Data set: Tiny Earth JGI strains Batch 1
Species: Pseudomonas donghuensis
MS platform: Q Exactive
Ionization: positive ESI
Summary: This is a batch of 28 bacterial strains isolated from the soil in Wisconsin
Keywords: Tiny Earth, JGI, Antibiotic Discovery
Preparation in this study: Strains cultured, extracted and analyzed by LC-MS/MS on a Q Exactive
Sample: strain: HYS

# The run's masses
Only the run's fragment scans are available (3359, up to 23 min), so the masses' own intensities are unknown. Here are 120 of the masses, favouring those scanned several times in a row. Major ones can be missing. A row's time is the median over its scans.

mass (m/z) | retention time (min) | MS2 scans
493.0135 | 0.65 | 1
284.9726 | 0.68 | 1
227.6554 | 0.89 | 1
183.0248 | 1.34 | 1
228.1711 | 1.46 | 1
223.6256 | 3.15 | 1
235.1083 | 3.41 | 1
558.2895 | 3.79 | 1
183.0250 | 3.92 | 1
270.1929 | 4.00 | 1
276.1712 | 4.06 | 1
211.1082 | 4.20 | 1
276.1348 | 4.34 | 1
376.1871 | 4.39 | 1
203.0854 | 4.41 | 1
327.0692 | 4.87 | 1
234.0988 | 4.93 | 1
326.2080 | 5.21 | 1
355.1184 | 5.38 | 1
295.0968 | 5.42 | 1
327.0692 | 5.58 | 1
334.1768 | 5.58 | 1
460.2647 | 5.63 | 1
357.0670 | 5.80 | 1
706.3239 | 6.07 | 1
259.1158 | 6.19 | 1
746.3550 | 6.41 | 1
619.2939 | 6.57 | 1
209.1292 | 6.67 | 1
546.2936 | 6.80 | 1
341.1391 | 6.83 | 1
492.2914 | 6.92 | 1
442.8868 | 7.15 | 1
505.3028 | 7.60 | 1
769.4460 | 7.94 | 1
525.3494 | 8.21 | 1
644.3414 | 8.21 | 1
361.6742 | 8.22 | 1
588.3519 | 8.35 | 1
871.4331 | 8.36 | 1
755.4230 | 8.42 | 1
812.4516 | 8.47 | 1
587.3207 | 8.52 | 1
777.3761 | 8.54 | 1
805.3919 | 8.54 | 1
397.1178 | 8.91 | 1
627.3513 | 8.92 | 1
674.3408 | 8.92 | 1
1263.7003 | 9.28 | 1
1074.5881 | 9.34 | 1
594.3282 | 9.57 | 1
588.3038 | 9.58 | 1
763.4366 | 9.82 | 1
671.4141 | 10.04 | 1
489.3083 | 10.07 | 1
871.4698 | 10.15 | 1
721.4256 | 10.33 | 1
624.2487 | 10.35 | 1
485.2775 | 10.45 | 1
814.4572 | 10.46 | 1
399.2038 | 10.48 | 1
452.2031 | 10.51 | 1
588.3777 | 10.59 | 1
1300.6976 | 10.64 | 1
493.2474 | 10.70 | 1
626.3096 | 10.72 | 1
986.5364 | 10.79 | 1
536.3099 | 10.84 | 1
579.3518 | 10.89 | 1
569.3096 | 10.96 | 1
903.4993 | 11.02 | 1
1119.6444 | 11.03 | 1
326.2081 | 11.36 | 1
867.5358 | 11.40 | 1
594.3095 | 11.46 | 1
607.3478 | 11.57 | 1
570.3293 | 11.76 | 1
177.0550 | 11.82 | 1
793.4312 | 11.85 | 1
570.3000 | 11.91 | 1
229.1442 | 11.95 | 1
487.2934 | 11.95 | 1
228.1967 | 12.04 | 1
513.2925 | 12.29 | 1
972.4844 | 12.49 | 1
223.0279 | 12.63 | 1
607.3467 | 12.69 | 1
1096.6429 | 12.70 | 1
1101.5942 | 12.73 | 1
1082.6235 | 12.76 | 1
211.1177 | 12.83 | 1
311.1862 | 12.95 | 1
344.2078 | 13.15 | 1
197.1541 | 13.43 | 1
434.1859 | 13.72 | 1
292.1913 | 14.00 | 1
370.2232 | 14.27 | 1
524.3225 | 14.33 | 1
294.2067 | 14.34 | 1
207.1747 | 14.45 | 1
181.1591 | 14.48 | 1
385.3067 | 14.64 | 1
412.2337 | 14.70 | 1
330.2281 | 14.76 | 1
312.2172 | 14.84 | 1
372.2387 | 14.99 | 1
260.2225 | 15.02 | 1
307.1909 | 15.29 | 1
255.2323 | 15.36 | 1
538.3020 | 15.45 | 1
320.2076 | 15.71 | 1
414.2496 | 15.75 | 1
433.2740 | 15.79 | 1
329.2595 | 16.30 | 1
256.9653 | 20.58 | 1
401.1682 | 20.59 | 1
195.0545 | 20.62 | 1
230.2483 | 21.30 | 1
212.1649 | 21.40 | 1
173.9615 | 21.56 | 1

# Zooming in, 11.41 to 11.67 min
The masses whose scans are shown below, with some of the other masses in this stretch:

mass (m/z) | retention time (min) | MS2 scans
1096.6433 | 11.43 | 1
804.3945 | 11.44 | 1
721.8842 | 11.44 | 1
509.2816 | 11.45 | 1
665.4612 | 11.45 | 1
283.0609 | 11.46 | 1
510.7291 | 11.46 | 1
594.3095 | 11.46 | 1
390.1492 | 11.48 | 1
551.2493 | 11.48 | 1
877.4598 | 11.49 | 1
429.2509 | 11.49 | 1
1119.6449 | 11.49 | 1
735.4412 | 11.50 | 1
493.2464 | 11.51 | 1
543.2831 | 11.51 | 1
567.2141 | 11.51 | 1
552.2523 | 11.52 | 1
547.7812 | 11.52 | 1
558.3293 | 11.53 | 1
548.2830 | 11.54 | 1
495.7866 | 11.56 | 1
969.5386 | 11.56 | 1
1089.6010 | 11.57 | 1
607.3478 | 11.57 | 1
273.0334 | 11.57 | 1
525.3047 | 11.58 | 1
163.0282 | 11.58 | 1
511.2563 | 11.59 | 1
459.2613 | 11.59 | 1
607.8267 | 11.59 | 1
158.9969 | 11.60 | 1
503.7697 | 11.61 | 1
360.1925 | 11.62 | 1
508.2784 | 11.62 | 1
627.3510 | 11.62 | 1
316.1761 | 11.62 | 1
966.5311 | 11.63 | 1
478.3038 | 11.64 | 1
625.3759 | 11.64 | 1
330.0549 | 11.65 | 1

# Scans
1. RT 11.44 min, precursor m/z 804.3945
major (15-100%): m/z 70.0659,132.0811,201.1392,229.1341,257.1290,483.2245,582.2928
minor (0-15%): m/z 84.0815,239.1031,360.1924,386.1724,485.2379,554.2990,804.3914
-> Best ion formula, uncertain: C41H54N7O10+. Confidence 0.51.
Peak formulas, by exact mass:
- 804.3914: C41H54N7O10+ precursor
- 582.2928: C30H40N5O7+
- 485.2379: C20H33N6O8+
- 386.1724: C20H24N3O5+
- 360.1924: C19H26N3O4+
- 257.1290: C15H17N2O2+
- 239.1031: C11H15N2O4+
- 229.1341: C14H17N2O+
- 201.1392: C13H17N2+
- 132.0811: C9H10N+
- 84.0815: C5H10N+
- 70.0659: C4H8N+

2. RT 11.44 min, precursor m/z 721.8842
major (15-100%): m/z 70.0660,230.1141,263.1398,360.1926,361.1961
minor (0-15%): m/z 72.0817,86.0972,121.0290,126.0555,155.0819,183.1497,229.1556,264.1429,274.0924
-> Low-mass fragments fit 155.0819 C7H11N2O2+, 126.0555 C6H8NO2+, 86.0972 C5H12N+.

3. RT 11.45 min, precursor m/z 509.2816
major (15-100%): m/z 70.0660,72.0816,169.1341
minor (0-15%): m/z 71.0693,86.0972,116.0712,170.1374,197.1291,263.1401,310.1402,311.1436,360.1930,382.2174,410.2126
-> Best ion formula, uncertain: C24H38N5O7+. What was isolated is the M+1 isotope of that ion. Confidence 0.61.

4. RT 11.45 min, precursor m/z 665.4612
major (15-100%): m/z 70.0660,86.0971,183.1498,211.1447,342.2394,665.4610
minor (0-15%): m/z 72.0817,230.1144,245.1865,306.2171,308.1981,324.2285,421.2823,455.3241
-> Ion C34H61N6O7+, likely [M+H]+ of C34H60N6O7; structure open. Confidence 0.80.
Peak formulas, by exact mass:
- 665.4610: C34H61N6O7+ precursor
- 421.2823: C22H37N4O4+
- 342.2394: C17H32N3O4+
- 324.2285: C17H30N3O3+
- 308.1981: C16H26N3O3+
- 245.1865: C12H25N2O3+
- 230.1144: C9H16N3O4+
- 211.1447: C11H19N2O2+
- 183.1498: C10H19N2O+
- 86.0971: C5H12N+
- 72.0817: C4H10N+
- 70.0660: C4H8N+

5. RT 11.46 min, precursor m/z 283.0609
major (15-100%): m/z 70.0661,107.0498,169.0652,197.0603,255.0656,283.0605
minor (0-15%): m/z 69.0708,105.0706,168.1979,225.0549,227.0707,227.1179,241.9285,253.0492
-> Mass differences fit CO to 255.0656, C3H2O3 to 197.0603.

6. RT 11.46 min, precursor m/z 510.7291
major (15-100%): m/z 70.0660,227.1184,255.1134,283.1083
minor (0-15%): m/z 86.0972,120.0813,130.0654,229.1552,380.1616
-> Low-mass fragments fit 130.0654 C9H8N+, 120.0813 C8H10N+.

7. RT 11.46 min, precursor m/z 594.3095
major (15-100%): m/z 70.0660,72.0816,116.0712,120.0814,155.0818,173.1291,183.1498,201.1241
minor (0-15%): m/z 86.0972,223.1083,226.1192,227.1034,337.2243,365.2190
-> Low-mass fragments fit 173.1291 C8H17N2O2+, 155.0818 C7H11N2O2+, 120.0814 C8H10N+, 116.0712 C5H10NO2+, 86.0972 C5H12N+.

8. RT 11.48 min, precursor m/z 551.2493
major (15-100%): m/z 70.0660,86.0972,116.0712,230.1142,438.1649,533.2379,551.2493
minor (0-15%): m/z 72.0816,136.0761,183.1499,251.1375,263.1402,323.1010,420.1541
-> Ion C27H36N4NaO7+, likely [M+Na]+ of C27H36N4O7; structure open. A better scan would help confirm this. Confidence 0.80.
Peak formulas, by exact mass:
- 551.2493: C27H36N4NaO7+ precursor
- 533.2379: C27H34N4NaO6+ loss of H2O
- 438.1649: C21H25N3NaO6+ loss of C6H11NO
- 420.1541: C21H23N3NaO5+ loss of C6H13NO2
- 323.1010: C16H16N2NaO4+
- 263.1402: C14H19N2O3+
- 251.1375: C11H20N2NaO3+
- 230.1142: C9H16N3O4+
- 183.1499: C10H19N2O+
- 136.0761: C8H10NO+
- 116.0712: C5H10NO2+
- 86.0972: C5H12N+
- 72.0816: C4H10N+
- 70.0660: C4H8N+

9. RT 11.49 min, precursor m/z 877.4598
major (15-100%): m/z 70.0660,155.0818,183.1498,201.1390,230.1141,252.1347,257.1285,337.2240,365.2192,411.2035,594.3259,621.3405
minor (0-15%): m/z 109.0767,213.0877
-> Ion C43H61N10O10+, likely [M+H]+ of C43H60N10O10; structure open. A better scan would help confirm this. Confidence 0.71.
Peak formulas, by exact mass:
- 594.3259: C27H44N7O8+
- 257.1285: C15H17N2O2+
- 252.1347: C12H18N3O3+
- 230.1141: C9H16N3O4+
- 213.0877: C9H13N2O4+
- 201.1390: C13H17N2+
- 183.1498: C10H19N2O+
- 155.0818: C7H11N2O2+
- 109.0767: C6H9N2+
- 70.0660: C4H8N+

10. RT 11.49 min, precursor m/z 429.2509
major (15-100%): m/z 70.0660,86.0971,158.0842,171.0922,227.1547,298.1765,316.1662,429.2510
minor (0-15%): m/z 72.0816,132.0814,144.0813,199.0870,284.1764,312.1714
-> Ion C23H33N4O4+, likely [M+H]+ of C23H32N4O4; structure open. Confidence 0.82.
Peak formulas, by exact mass:
- 429.2510: C23H33N4O4+ precursor
- 316.1662: C17H22N3O3+ loss of C6H11NO
- 312.1714: C18H22N3O2+ loss of C5H11NO2
- 298.1765: C14H24N3O4+ loss of C9H9N
- 284.1764: C17H22N3O+ loss of C6H11NO3
- 227.1547: C15H19N2+
- 199.0870: C12H11N2O+
- 171.0922: C11H11N2+
- 158.0842: C10H10N2+•
- 144.0813: C10H10N+
- 132.0814: C9H10N+
- 86.0971: C5H12N+
- 72.0816: C4H10N+
- 70.0660: C4H8N+

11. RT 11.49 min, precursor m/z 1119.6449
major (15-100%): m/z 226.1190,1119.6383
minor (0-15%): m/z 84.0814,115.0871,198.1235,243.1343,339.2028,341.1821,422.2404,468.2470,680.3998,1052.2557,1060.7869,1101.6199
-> Low-mass fragments fit 115.0871 C5H11N2O+, 84.0814 C5H10N+.

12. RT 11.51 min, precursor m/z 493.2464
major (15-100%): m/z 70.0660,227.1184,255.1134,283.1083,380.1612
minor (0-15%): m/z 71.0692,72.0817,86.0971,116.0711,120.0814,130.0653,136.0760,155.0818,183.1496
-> Low-mass fragments fit 136.0760 C8H10NO+, 116.0711 C5H10NO2+, 86.0971 C5H12N+.

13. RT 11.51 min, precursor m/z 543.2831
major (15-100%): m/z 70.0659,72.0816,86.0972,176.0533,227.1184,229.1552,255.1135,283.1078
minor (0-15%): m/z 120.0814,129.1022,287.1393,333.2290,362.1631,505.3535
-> Best ion formula, uncertain: C28H39N4O7+. Confidence 0.62.
Peak formulas, by exact mass:
- 287.1393: C16H19N2O3+
- 283.1078: C16H15N2O3+
- 255.1135: C15H15N2O2+
- 229.1552: C11H21N2O3+
- 227.1184: C14H15N2O+
- 129.1022: C6H13N2O+
- 120.0814: C8H10N+
- 86.0972: C5H12N+
- 72.0816: C4H10N+
- 70.0659: C4H8N+

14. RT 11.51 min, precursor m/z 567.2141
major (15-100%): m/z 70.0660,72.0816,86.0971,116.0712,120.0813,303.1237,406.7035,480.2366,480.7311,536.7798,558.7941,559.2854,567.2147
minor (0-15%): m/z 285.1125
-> Low-mass fragments fit 120.0813 C8H10N+, 116.0712 C5H10NO2+, 86.0971 C5H12N+.

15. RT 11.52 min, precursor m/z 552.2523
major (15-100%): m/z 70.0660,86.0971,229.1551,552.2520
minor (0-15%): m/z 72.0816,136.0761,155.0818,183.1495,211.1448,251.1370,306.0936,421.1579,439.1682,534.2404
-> Low-mass fragments fit 155.0818 C7H11N2O2+, 136.0761 C8H10NO+, 86.0971 C5H12N+.

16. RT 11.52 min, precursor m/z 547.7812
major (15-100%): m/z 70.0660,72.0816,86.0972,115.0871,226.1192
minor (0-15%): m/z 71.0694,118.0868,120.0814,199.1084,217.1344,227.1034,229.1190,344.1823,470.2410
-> Low-mass fragments fit 118.0868 C5H12NO2+, 115.0871 C5H11N2O+, 86.0972 C5H12N+.

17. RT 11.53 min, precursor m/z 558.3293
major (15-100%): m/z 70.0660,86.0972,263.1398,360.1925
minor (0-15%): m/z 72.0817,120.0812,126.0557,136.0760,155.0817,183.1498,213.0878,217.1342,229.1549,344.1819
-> [M+H]+ of C29H43N5O6; a weak lead is CC(C)C(N)C(=O)NC(C(=O)N1CCCC1C(=O)N1CCCC1C(=O)NC(Cc1ccccc1)C(=O)O)C(C)C or something close to it. Confidence 0.63.
Peak formulas, by exact mass:
- 360.1925: C19H26N3O4+ loss of C10H18N2O2
- 344.1819: C15H26N3O6+
- 263.1398: C14H19N2O3+
- 229.1549: C11H21N2O3+
- 213.0878: C9H13N2O4+
- 183.1498: C10H19N2O+
- 155.0817: C7H11N2O2+
- 136.0760: C8H10NO+
- 120.0812: C8H10N+
- 86.0972: C5H12N+
- 72.0817: C4H10N+
- 70.0660: C4H8N+

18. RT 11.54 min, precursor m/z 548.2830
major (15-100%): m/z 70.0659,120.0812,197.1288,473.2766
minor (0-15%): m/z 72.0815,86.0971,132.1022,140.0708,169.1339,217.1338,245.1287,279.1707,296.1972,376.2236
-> Low-mass fragments fit 169.1339 C9H17N2O+, 140.0708 C7H10NO2+, 132.1022 C6H14NO2+, 120.0812 C8H10N+, 86.0971 C5H12N+.

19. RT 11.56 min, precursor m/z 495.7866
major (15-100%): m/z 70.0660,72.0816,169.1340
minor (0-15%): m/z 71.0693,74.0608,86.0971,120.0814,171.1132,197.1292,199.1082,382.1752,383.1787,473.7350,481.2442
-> Low-mass fragments fit 171.1132 C8H15N2O2+, 169.1340 C9H17N2O+, 120.0814 C8H10N+, 86.0971 C5H12N+.

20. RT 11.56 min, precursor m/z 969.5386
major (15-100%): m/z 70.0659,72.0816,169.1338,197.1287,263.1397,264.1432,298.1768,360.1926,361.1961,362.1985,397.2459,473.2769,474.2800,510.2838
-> Low-mass fragments fit 169.1338 C9H17N2O+.

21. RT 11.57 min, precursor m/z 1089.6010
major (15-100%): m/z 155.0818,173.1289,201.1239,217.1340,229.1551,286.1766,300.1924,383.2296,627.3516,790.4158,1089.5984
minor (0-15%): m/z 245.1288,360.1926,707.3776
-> [M+H]+ of C55H80N10O13; a weak lead is CCC(C)C(NC(=O)C1CCCN1C(=O)CNC(=O)C1CCCN1C(=O)C(Cc1ccccc1)NC(=O)C1CCCN1C(=O)C(Cc1ccc(O)cc1)NC(=O)C(NC(=O)C(CC(C)C)NC(=O)C(N)CO)C(C)C)C(=O)O or something close to it. Confidence 0.50.
Peak formulas, by exact mass:
- 1089.5984: C55H81N10O13+ precursor
- 360.1926: C19H26N3O4+
- 300.1924: C14H26N3O4+
- 286.1766: C13H24N3O4+
- 245.1288: C14H17N2O2+
- 229.1551: C11H21N2O3+
- 217.1340: C13H17N2O+
- 201.1239: C9H17N2O3+
- 173.1289: C8H17N2O2+
- 155.0818: C7H11N2O2+

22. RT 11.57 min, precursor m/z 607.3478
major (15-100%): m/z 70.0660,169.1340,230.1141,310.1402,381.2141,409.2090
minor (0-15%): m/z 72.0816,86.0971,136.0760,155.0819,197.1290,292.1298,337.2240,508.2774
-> Best ion formula, uncertain: C29H47N6O8+. Confidence 0.68.
Peak formulas, by exact mass:
- 508.2774: C24H38N5O7+ loss of C5H9NO
- 409.2090: C19H29N4O6+ loss of C10H18N2O2
- 381.2141: C18H29N4O5+
- 310.1402: C14H20N3O5+
- 292.1298: C14H18N3O4+
- 230.1141: C9H16N3O4+
- 197.1290: C10H17N2O2+
- 169.1340: C9H17N2O+
- 155.0819: C7H11N2O2+
- 136.0760: C8H10NO+
- 86.0971: C5H12N+
- 72.0816: C4H10N+
- 70.0660: C4H8N+

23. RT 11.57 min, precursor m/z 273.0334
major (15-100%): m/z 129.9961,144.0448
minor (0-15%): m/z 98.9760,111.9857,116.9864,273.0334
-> [M+H]+ of C13H8N2O3S, probably Indolokine A5, O=C(O)c1csc(C(=O)c2c[nH]c3ccccc23)n1. Confidence 0.73.
Candidates for C13H8N2O3S [M+H]+, with the chance of each:
- Indolokine A5, O=C(O)c1csc(C(=O)c2c[nH]c3ccccc23)n1 (0.73)
- 1H-indole-3-carbonyl 1,3-thiazole-4-carboxylate, O=C(OC(=O)c1c[nH]c2ccccc12)c1cscn1 (0.03)
- other (0.24)
Peak formulas, by exact mass:
- 273.0334: C13H9N2O3S+ precursor
- 144.0448: C9H6NO+ loss of C4H3NO2S
- 129.9961: C4H4NO2S+ loss of C9H5NO
- 111.9857: C4H2NOS+ loss of C9H7NO2

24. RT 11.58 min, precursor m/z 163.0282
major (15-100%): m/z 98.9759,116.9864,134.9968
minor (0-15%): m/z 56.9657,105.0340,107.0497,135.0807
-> Likely inorganic or metal-containing ion. Confidence 0.80.

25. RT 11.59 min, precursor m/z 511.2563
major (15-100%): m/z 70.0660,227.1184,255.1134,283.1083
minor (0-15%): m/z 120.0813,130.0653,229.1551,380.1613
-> Ion C27H35N4O6+, likely [M+H]+ of C27H34N4O6; structure open. Confidence 0.96.
Peak formulas, by exact mass:
- 380.1613: C21H22N3O4+ loss of C6H13NO2
- 283.1083: C16H15N2O3+
- 255.1134: C15H15N2O2+
- 229.1551: C11H21N2O3+
- 227.1184: C14H15N2O+
- 130.0653: C9H8N+
- 120.0813: C8H10N+
- 70.0660: C4H8N+

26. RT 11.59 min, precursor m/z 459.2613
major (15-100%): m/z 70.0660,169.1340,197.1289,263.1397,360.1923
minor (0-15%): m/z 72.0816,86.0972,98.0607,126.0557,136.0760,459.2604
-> Ion C24H35N4O5+, likely [M+H]+ of C24H34N4O5; structure open. Confidence 0.98.
Candidates for C24H34N4O5 [M+H]+, with the chance of each:
- CC(C)C(N)C(=O)N1CCCC1C(=O)N1CCCC1C(=O)NC(Cc1ccccc1)C(=O)O (in silico) (0.22)
- other (0.78)
Peak formulas, by exact mass:
- 459.2604: C24H35N4O5+ precursor
- 360.1923: C19H26N3O4+ loss of C5H9NO
- 263.1397: C14H19N2O3+ loss of C10H16N2O2
- 197.1289: C10H17N2O2+
- 169.1340: C9H17N2O+
- 126.0557: C6H8NO2+
- 98.0607: C5H8NO+
- 86.0972: C5H12N+
- 72.0816: C4H10N+
- 70.0660: C4H8N+

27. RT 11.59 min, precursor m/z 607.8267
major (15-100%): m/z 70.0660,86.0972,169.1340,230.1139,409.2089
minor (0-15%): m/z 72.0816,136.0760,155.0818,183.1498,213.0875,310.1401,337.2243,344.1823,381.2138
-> Low-mass fragments fit 169.1340 C9H17N2O+, 155.0818 C7H11N2O2+, 136.0760 C8H10NO+, 86.0972 C5H12N+.

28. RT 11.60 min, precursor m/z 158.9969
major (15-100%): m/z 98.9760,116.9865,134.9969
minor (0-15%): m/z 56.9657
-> Likely inorganic or metal-containing ion. Confidence 0.80.

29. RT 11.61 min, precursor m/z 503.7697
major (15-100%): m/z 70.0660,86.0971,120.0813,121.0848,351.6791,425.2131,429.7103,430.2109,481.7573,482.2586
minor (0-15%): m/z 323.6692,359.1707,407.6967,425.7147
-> Low-mass fragments fit 120.0813 C8H10N+, 86.0971 C5H12N+.

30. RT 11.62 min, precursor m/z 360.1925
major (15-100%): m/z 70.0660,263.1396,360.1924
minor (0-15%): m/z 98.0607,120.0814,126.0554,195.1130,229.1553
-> [M+H]+ of C19H25N3O4; a weak lead is Pro-Pro-Phe, O=C(O)C(Cc1ccccc1)NC(=O)C1CCCN1C(=O)C1CCCN1 or something close to it. Confidence 0.52.
Candidates for C19H25N3O4 [M+H]+, with the chance of each:
- Pro-Pro-Phe, O=C(O)C(Cc1ccccc1)NC(=O)C1CCCN1C(=O)C1CCCN1 (0.35)
- Pro-Phe-Pro, O=C(NC(Cc1ccccc1)C(=O)N1CCCC1C(=O)O)C1CCCN1 (0.04)
- other (0.61)
Peak formulas, by exact mass:
- 360.1924: C19H26N3O4+ precursor
- 263.1396: C14H19N2O3+ loss of C5H7NO
- 126.0554: C6H8NO2+
- 120.0814: C8H10N+
- 98.0607: C5H8NO+
- 70.0660: C4H8N+

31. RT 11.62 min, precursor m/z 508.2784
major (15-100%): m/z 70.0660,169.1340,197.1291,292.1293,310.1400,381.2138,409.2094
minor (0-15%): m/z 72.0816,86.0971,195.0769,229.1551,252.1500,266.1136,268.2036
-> Ion C24H38N5O7+, likely [M+H]+ of C24H37N5O7; structure open. Confidence 0.76.
Peak formulas, by exact mass:
- 409.2094: C19H29N4O6+ loss of C5H9NO
- 381.2138: C18H29N4O5+ loss of C6H9NO2
- 310.1400: C14H20N3O5+ loss of C10H18N2O2
- 292.1293: C14H18N3O4+
- 268.2036: C14H26N3O2+
- 266.1136: C12H16N3O4+
- 229.1551: C11H21N2O3+
- 197.1291: C10H17N2O2+
- 169.1340: C9H17N2O+
- 86.0971: C5H12N+
- 72.0816: C4H10N+
- 70.0660: C4H8N+

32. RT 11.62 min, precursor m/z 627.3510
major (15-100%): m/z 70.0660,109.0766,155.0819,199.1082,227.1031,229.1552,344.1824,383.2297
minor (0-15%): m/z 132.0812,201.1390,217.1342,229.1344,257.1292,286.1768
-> [M+H]+ of C32H46N6O7; a weak lead is Isoleucine, L-prolyl-phenylalanyl-prolylglycyl-prolyl-, CCC(C)C(NC(=O)C1CCCN1C(=O)CNC(=O)C1CCCN1C(=O)C(Cc1ccccc1)NC(=O)C1CCCN1)C(=O)O or something close to it. Confidence 0.52.
Candidates for C32H46N6O7 [M+H]+, with the chance of each:
- Isoleucine, L-prolyl-phenylalanyl-prolylglycyl-prolyl-, CCC(C)C(NC(=O)C1CCCN1C(=O)CNC(=O)C1CCCN1C(=O)C(Cc1ccccc1)NC(=O)C1CCCN1)C(=O)O (0.49)
- other (0.51)
Peak formulas, by exact mass:
- 383.2297: C18H31N4O5+
- 344.1824: C15H26N3O6+
- 286.1768: C13H24N3O4+
- 257.1292: C15H17N2O2+
- 229.1552: C11H21N2O3+
- 229.1344: C14H17N2O+
- 227.1031: C10H15N2O4+
- 217.1342: C13H17N2O+
- 201.1390: C13H17N2+
- 199.1082: C9H15N2O3+
- 155.0819: C7H11N2O2+
- 132.0812: C9H10N+
- 109.0766: C6H9N2+
- 70.0660: C4H8N+

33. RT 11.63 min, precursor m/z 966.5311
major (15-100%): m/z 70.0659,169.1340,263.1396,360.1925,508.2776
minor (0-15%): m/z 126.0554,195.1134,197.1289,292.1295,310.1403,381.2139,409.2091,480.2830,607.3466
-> Ion C48H72N9O12+, likely [M+H]+ of C48H71N9O12; structure open. Confidence 0.75.
Peak formulas, by exact mass:
- 360.1925: C19H26N3O4+
- 310.1403: C14H20N3O5+
- 292.1295: C14H18N3O4+
- 263.1396: C14H19N2O3+
- 197.1289: C10H17N2O2+
- 169.1340: C9H17N2O+
- 70.0659: C4H8N+

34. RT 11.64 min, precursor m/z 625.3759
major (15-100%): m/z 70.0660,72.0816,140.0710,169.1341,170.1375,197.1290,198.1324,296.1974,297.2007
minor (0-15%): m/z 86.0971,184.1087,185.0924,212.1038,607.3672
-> Best ion formula, uncertain: C29H50N7O8+. What was isolated is the M+1 isotope of that ion. Confidence 0.70.

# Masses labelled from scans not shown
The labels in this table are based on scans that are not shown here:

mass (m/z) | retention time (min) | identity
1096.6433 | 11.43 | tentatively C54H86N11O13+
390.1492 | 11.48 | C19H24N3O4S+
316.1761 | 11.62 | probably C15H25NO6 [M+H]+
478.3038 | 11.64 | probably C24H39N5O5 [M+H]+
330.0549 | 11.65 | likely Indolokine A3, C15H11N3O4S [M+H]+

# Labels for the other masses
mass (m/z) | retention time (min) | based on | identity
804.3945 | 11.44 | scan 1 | tentatively C41H54N7O10+
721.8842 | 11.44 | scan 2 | not assigned
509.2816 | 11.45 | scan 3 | perhaps an isotope peak of C24H38N5O7+
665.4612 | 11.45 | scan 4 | probably C34H60N6O7 [M+H]+
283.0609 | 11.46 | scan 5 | not assigned
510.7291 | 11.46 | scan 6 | not assigned
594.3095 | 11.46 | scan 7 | not assigned
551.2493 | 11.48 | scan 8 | probably C27H36N4O7 [M+Na]+
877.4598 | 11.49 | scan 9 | probably C43H60N10O10 [M+H]+
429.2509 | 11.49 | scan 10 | probably C23H32N4O4 [M+H]+
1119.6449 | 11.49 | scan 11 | not assigned
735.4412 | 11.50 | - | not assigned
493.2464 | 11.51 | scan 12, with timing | probably [M+H-H2O]+ of the molecule that gives 511.2563 (C27H34N4O6)
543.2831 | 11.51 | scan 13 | tentatively C28H39N4O7+
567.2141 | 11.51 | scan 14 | not assigned
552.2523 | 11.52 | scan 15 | not assigned
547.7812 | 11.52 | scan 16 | not assigned
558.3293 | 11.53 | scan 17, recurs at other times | tentatively CC(C)C(N)C(=O)NC(C(=O)N1CCCC1C(=O)N1CCCC1C(=O)NC(Cc1ccccc1)C(=O)O)C(C)C or an isomer, C29H43N5O6 [M+H]+ (perhaps background, or a peak's tail)
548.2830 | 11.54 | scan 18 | not assigned
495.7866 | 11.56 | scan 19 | not assigned
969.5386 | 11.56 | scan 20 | not assigned
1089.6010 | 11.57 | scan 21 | tentatively CCC(C)C(NC(=O)C1CCCN1C(=O)CNC(=O)C1CCCN1C(=O)C(Cc1ccccc1)NC(=O)C1CCCN1C(=O)C(Cc1ccc(O)cc1)NC(=O)C(NC(=O)C(CC(C)C)NC(=O)C(N)CO)C(C)C)C(=O)O or an isomer, C55H80N10O13 [M+H]+
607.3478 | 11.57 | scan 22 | tentatively C29H47N6O8+
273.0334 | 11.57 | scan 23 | likely Indolokine A5, C13H8N2O3S [M+H]+
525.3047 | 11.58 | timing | probably [M+NH4]+ of the molecule that gives 508.2784 (C24H37N5O7)
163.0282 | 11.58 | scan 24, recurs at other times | probably an inorganic or metal-containing ion (perhaps background, or a peak's tail)
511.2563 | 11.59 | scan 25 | probably C27H34N4O6 [M+H]+
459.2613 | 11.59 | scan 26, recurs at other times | probably C24H34N4O5 [M+H]+ (perhaps background, or a peak's tail)
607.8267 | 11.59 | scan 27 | not assigned
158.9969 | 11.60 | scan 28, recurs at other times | probably an inorganic or metal-containing ion (perhaps background, or a peak's tail)
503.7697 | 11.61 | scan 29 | not assigned
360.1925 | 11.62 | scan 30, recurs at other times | tentatively Pro-Pro-Phe or an isomer, C19H25N3O4 [M+H]+ (perhaps background, or a peak's tail)
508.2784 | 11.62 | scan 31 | probably C24H37N5O7 [M+H]+
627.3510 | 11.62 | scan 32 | tentatively Isoleucine, L-prolyl-phenylalanyl-prolylglycyl-prolyl- or an isomer, C32H46N6O7 [M+H]+
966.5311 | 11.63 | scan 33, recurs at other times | probably C48H71N9O12 [M+H]+ (perhaps background, or a peak's tail)
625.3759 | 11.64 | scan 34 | perhaps an isotope peak of C29H50N7O8+

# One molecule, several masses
- At 11.59 min, 2 masses probably come from one molecule, C27H34N4O6: 511.2563 [M+H]+ and 493.2464 [M+H-H2O]+.
- At 11.62 min, 2 masses probably come from one molecule, C24H37N5O7: 508.2784 [M+H]+ and 525.3047 [M+NH4]+.